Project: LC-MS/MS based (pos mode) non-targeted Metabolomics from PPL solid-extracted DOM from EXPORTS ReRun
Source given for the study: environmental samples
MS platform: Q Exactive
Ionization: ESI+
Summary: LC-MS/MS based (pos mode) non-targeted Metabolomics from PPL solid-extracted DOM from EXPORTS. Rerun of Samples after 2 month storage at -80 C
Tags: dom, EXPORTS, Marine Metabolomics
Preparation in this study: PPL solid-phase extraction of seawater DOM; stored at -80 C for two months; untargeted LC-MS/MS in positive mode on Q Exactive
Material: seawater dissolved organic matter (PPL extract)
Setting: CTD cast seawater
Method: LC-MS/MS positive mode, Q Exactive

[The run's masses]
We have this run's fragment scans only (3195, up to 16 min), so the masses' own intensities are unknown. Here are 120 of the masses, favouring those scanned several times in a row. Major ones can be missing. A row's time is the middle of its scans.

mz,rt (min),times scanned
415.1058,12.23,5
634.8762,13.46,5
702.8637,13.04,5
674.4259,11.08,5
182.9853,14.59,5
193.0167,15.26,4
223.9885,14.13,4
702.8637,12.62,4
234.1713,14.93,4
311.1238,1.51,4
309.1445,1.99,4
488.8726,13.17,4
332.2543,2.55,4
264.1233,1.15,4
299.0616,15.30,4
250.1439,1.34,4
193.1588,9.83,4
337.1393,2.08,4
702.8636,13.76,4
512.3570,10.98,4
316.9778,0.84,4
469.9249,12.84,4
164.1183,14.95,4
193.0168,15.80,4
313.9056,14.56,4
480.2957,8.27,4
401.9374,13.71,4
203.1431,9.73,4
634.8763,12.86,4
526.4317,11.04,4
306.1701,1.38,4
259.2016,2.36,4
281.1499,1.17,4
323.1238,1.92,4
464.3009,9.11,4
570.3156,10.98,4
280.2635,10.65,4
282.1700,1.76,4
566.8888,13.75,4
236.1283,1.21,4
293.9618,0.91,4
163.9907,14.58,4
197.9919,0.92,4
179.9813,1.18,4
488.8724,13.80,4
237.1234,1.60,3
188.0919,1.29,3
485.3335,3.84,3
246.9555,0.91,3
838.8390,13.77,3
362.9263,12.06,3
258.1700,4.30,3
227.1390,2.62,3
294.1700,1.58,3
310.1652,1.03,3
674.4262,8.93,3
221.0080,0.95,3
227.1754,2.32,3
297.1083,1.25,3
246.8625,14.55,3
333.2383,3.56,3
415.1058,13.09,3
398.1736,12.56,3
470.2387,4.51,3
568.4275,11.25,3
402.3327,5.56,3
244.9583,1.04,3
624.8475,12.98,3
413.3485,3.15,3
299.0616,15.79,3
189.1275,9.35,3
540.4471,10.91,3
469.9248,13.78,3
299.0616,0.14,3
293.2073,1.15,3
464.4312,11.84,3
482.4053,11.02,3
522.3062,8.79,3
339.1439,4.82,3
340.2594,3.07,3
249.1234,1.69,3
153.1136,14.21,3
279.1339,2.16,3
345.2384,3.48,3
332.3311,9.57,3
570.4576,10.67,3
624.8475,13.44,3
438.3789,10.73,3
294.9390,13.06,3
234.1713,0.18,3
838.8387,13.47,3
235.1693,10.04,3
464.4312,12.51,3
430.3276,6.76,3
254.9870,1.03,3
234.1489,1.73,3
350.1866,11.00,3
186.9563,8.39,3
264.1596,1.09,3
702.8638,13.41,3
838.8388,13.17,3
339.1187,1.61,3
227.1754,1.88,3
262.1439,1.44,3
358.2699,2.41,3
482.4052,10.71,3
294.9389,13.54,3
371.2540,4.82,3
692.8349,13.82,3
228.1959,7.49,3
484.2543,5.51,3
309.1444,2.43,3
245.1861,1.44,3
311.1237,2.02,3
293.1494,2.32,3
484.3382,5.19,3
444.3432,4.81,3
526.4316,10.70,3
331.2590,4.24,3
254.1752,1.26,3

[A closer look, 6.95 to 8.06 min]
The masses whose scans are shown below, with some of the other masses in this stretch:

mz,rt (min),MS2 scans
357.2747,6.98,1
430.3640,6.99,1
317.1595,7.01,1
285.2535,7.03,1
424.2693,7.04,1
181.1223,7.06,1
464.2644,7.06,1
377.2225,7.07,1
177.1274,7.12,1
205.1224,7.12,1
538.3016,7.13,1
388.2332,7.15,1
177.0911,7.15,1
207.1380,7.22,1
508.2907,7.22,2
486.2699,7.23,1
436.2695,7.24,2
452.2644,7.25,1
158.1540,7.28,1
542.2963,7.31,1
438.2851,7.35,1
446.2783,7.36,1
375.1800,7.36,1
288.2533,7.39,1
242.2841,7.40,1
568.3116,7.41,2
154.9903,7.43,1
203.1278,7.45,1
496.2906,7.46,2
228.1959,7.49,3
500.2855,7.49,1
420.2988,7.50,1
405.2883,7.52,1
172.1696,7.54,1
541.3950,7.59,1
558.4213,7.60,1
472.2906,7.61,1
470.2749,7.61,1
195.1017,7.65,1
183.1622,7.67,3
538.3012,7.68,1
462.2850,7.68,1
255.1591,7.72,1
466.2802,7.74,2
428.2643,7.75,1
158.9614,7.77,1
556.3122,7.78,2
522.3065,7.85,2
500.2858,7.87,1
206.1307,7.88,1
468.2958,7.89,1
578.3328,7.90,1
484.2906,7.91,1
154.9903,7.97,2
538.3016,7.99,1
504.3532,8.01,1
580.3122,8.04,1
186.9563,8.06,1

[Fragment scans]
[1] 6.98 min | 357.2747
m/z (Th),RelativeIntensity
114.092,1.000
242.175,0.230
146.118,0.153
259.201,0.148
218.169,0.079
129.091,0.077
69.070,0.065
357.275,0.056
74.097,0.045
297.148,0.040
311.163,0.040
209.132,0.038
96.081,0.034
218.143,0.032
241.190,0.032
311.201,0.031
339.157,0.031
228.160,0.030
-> Ion C19H37N2O4+, likely [M+H]+ of C19H36N2O4; structure open. Likely class: Fatty Acyls.
Assigned peaks:
  69.070 C5H9+
  74.097 C4H12N+
  114.092 C6H12NO+
  129.091 C7H13O2+
  146.118 C7H16NO2+
  242.175 C13H24NO3+ loss of C6H13NO
  357.275 precursor

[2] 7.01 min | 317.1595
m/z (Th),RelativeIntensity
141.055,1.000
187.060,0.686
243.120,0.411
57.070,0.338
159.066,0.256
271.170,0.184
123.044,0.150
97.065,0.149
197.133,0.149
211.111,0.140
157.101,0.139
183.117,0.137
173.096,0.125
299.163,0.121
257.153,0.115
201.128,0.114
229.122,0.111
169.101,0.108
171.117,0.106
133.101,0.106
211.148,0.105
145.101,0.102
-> Ion formula probably C15H25O7+. The call may need more than this one scan.
Assigned peaks:
  57.070 C4H9+
  97.065 C6H9O+
  123.044 C7H7O2+ loss of C8H18O5
  133.101 C10H13+ loss of C5H12O7
  141.055 C7H9O3+ loss of C8H16O4
  145.101 C11H13+
  157.101 C12H13+
  159.066 C7H11O4+ loss of C8H14O3
  169.101 C13H13+
  171.117 C13H15+
  173.096 C12H13O+
  183.117 C14H15+
  187.060 C8H11O5+ loss of C7H14O2
  201.128 C14H17O+

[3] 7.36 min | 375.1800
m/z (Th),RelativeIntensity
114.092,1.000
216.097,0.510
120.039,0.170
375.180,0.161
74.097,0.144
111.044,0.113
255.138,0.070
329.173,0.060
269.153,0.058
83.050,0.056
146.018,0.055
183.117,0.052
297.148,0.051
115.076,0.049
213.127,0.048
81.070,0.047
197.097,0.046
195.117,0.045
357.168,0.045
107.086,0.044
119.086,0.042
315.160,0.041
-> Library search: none. Formula: undetermined. Low-mass fragments fit 114.092 C6H12NO+, 111.044 C6H7O2+, 83.050 C5H7O+, 74.097 C4H12N+.

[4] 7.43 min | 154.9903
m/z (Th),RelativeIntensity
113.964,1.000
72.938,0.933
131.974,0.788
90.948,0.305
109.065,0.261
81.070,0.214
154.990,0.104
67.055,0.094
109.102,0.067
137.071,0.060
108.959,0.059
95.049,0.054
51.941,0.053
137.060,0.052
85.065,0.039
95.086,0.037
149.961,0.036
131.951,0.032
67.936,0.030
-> Reads as inorganic or metal-containing ion.

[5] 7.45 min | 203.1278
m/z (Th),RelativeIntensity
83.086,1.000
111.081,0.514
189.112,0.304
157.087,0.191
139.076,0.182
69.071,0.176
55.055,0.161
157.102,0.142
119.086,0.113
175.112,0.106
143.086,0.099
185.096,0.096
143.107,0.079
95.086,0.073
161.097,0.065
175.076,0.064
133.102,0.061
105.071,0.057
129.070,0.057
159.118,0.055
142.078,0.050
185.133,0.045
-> Ion C10H19O4+, likely [M+H]+ of C10H18O4; structure open. Likely class: Fatty Acyls.
Assigned peaks:
  55.055 C4H7+ loss of C6H12O4
  69.071 C5H9+ loss of C5H10O4
  83.086 C6H11+ loss of C4H8O4
  95.086 C7H11+ loss of C3H8O4
  105.071 C8H9+
  111.081 C7H11O+ loss of C3H8O3
  119.086 C9H11+
  139.076 C8H11O2+
  143.107 C8H15O2+ loss of C2H4O2
  157.087 C8H13O3+ loss of C2H6O
  189.112 C9H17O4+ loss of CH2
Candidates for C10H18O4 [M+H]+, with the chance of each:
  8-ethoxy-8-oxooctanoic acid, CCOC(=O)CCCCCCC(=O)O 0.18
  Dimethyl suberate, COC(=O)CCCCCCC(=O)OC 0.13
  Sebacic acid, O=C(O)CCCCCCCCC(=O)O 0.09
  COC(=O)CCCCCCCC(=O)O 0.08
  not listed 0.52

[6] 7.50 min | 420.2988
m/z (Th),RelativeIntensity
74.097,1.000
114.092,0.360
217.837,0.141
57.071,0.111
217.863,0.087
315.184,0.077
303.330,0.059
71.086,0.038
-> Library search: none. Formula: undetermined. Low-mass fragments fit 114.092 C6H12NO+, 74.097 C4H12N+.

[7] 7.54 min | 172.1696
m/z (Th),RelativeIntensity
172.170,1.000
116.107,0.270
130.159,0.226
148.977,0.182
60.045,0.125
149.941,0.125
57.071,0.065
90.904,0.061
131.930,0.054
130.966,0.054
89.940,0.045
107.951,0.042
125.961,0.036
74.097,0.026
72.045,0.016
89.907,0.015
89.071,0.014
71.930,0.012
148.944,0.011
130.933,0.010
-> Tentatively N,N-Dibutylacetamide, CCCCN(CCCC)C(C)=O (C10H21NO, [M+H]+). Likely class: Carboxylic acids and derivatives.
Assigned peaks:
  57.071 C4H9+ loss of C6H13NO
  60.045 C2H6NO+ loss of C8H16
  72.045 C3H6NO+ loss of C7H16
  74.097 C4H12N+ loss of C6H10O
  116.107 C6H14NO+ loss of C4H8
  130.159 C8H20N+ loss of C2H2O
  172.170 precursor
Candidates for C10H21NO [M+H]+, with the chance of each:
  N,N-Dibutylacetamide, CCCCN(CCCC)C(C)=O 0.66
  not listed 0.34

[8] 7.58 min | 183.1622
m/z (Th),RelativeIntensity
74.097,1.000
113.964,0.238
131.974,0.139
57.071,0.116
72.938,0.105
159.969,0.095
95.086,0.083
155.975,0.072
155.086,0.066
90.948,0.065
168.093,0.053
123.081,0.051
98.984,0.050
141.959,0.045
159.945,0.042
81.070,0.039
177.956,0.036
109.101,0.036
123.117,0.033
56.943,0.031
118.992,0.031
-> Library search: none. Formula: undetermined. Low-mass fragments fit 74.097 C4H12N+.

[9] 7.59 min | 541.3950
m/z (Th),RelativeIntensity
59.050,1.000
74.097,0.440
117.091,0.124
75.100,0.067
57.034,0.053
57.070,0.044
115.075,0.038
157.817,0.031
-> [M+H]+ of C27H56O10, probably PPG (9), CC(O)COC(C)COC(C)COC(C)COC(C)COC(C)COC(C)COC(C)COC(C)CO. Likely class: Organooxygen compounds.
Assigned peaks:
  57.034 C3H5O+
  57.070 C4H9+
  59.050 C3H7O+
  117.091 C6H13O2+
Candidates for C27H56O10 [M+H]+, with the chance of each:
  PPG (9), CC(O)COC(C)COC(C)COC(C)COC(C)COC(C)COC(C)COC(C)COC(C)CO 0.72
  not listed 0.28

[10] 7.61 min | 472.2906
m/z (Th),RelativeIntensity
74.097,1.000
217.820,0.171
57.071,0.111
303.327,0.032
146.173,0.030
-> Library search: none. Candidate ion formulas, none certain: C24H42NO8+, score 0.16. Low-mass fragments fit 74.097 C4H12N+.

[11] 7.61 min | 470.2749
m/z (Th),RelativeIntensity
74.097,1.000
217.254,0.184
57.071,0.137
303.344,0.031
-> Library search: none. Candidate ion formulas, none certain: C24H40NO8+, score 0.18. Low-mass fragments fit 74.097 C4H12N+.

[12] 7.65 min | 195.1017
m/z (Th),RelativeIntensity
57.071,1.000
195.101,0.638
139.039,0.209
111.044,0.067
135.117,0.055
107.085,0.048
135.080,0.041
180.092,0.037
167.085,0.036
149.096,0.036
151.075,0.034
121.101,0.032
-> Ion C11H15O3+, likely [M+H]+ of C11H14O3; structure open.
Assigned peaks:
  57.071 C4H9+ loss of C7H6O3
  107.085 C8H11+ loss of C3H4O3
  111.044 C6H7O2+ loss of C5H8O
  135.080 C9H11O+ loss of C2H4O2
  139.039 C7H7O3+ loss of C4H8
  195.101 precursor

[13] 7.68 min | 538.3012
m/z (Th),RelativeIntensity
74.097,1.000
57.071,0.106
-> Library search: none. Candidate ion formulas, none certain: C28H44NO9+, score 0.38. Low-mass fragments fit 74.097 C4H12N+.

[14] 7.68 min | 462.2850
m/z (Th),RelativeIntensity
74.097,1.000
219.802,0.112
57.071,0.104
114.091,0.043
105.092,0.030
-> Ion formula probably C26H40NO6+. A better scan would help confirm this.
Assigned peaks:
  57.071 C4H9+
  74.097 C4H12N+
  114.091 C6H12NO+

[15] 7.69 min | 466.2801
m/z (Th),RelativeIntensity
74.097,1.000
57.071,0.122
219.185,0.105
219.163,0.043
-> Ion formula probably C25H40NO7+. This ion alone may not settle the call.
Assigned peaks:
  57.071 C4H9+
  74.097 C4H12N+

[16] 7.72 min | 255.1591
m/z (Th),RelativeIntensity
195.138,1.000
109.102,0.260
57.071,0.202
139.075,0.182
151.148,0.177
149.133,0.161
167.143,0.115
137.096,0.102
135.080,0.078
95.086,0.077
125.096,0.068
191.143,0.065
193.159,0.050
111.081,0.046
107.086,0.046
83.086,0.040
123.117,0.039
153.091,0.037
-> Ion C14H23O4+, likely [M+H]+ of C14H22O4; structure open.
Assigned peaks:
  57.071 C4H9+ loss of C10H14O4
  95.086 C7H11+ loss of C7H12O4
  107.086 C8H11+ loss of C6H12O4
  109.102 C8H13+ loss of C6H10O4
  111.081 C7H11O+ loss of C7H12O3
  125.096 C8H13O+ loss of C6H10O3
  135.080 C9H11O+ loss of C5H12O3
  137.096 C9H13O+ loss of C5H10O3
  139.075 C8H11O2+ loss of C6H12O2
  149.133 C11H17+ loss of C3H6O4
  151.148 C11H19+ loss of C3H4O4
  167.143 C11H19O+ loss of C3H4O3
  191.143 C13H19O+ loss of CH2O2 + H2O
  193.159 C13H21O+ loss of CH2O3
  195.138 C12H19O2+ loss of C2H4O2

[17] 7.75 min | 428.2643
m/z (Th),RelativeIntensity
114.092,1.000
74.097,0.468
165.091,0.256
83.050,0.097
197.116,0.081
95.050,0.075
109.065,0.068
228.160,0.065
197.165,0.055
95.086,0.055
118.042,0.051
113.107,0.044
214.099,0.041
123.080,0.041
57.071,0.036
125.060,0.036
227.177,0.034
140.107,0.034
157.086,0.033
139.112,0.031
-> The ion is C22H38NO7+. A better scan would help confirm this.
Assigned peaks:
  74.097 C4H12N+
  83.050 C5H7O+
  95.050 C6H7O+
  95.086 C7H11+
  109.065 C7H9O+
  114.092 C6H12NO+
  123.080 C8H11O+
  165.091 C10H13O2+
  228.160 C12H22NO3+

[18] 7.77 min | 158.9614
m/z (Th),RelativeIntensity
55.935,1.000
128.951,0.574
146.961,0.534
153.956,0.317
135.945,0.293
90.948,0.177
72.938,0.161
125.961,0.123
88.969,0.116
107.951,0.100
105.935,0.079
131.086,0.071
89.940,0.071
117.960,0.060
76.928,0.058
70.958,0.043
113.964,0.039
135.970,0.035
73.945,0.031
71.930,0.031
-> Reads as salt cluster ion.

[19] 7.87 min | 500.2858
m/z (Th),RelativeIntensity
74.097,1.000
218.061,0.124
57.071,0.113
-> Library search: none. Candidate ion formulas, none certain: C25H42NO9+, score 0.46. Low-mass fragments fit 74.097 C4H12N+.

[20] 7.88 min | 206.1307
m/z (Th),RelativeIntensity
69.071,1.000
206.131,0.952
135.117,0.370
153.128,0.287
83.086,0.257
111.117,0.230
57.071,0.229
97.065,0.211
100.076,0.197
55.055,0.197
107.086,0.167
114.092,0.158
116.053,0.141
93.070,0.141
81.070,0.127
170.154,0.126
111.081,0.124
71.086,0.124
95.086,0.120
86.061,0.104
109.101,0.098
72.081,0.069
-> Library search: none. Formula: undetermined. Losses from the precursor: HCl to 170.154. Low-mass fragments fit 153.128 C10H17O+, 135.117 C10H15+, 114.092 C6H12NO+, 111.117 C8H15+, 111.081 C7H11O+, 109.101 C8H13+, 107.086 C8H11+, 100.076 C5H10NO+, 97.065 C6H9O+, 95.086 C7H11+, 93.070 C7H9+, 86.061 C4H8NO+, 83.086 C6H11+, 81.070 C6H9+, 72.081 C4H10N+, 71.086 C5H11+, 69.071 C5H9+.

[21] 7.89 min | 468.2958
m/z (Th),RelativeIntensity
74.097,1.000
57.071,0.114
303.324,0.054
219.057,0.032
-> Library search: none. Candidate ion formulas, none certain: C25H42NO7+, score 0.23. Low-mass fragments fit 74.097 C4H12N+.

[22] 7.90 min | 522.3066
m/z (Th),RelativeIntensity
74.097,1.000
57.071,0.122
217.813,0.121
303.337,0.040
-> Ion formula probably C28H44NO8+.
Assigned peaks:
  57.071 C4H9+
  74.097 C4H12N+

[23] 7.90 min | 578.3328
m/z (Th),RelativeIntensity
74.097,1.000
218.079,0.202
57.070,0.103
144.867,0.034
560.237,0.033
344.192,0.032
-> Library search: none. Candidate ion formulas, none certain: C31H48NO9+, score 0.62. Low-mass fragments fit 74.097 C4H12N+, 57.070 C4H9+.

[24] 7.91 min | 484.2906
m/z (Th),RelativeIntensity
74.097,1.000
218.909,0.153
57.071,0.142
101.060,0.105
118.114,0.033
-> Ion formula probably C25H42NO8+. A better scan would help confirm this.
Assigned peaks:
  57.071 C4H9+
  74.097 C4H12N+
  101.060 C5H9O2+

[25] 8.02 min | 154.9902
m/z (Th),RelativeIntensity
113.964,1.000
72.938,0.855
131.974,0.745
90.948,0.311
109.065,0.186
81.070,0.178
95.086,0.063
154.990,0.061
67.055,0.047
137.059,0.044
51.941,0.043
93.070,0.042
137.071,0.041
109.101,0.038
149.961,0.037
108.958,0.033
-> Reads as inorganic or metal-containing ion.

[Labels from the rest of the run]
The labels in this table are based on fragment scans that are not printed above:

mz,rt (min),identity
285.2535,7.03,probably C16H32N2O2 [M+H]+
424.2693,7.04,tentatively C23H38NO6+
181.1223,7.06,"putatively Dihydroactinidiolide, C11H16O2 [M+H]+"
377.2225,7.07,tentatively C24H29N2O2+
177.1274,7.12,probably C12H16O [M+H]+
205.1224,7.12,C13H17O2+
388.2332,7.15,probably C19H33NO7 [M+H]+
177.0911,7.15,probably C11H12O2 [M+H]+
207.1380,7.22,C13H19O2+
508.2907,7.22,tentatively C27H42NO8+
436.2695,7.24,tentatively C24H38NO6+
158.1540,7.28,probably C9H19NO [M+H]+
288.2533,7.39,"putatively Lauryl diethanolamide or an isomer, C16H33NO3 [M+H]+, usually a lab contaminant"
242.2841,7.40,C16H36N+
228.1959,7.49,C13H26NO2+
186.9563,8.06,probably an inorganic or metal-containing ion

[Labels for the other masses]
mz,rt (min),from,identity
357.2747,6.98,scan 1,probably C19H36N2O4 [M+H]+
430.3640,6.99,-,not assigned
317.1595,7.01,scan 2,tentatively C15H25O7+
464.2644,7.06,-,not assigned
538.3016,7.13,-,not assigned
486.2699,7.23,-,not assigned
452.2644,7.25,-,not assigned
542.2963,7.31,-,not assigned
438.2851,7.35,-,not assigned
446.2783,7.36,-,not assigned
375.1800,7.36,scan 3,not assigned
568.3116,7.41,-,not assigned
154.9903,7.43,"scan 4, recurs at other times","probably an inorganic or metal-containing ion (perhaps background, or a peak's tail)"
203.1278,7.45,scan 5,probably C10H18O4 [M+H]+
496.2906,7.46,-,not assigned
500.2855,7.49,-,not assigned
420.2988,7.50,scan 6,not assigned
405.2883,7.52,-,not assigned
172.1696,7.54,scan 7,"tentatively N,N-Dibutylacetamide, C10H21NO [M+H]+, usually a lab contaminant"
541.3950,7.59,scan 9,"likely PPG (9), C27H56O10 [M+H]+, usually a lab contaminant"
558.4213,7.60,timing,"probably [M+NH4]+ of the molecule that gives 541.3950 (likely PPG (9)), usually a lab contaminant"
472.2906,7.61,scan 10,not assigned
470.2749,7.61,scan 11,not assigned
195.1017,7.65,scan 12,probably C11H14O3 [M+H]+
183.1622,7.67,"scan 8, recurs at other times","not assigned (perhaps background, or a peak's tail)"
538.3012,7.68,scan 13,not assigned
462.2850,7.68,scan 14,tentatively C26H40NO6+
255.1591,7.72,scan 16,probably C14H22O4 [M+H]+
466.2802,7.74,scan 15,tentatively C25H40NO7+
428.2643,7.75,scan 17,probably C22H38NO7+
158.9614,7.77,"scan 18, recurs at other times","probably a salt cluster ion (perhaps background, or a peak's tail)"
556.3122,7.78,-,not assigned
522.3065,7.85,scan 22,tentatively C28H44NO8+
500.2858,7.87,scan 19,not assigned
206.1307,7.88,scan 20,not assigned
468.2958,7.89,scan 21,not assigned
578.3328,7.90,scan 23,not assigned
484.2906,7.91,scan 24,tentatively C25H42NO8+
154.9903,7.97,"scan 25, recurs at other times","probably an inorganic or metal-containing ion (perhaps background, or a peak's tail)"
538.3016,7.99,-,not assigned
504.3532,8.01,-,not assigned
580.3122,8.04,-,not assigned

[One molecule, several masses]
- At 7.59 min, 2 masses probably come from one molecule, likely PPG (9) (C27H56O10), usually a lab contaminant: 541.3950 [M+H]+ and 558.4213 [M+NH4]+.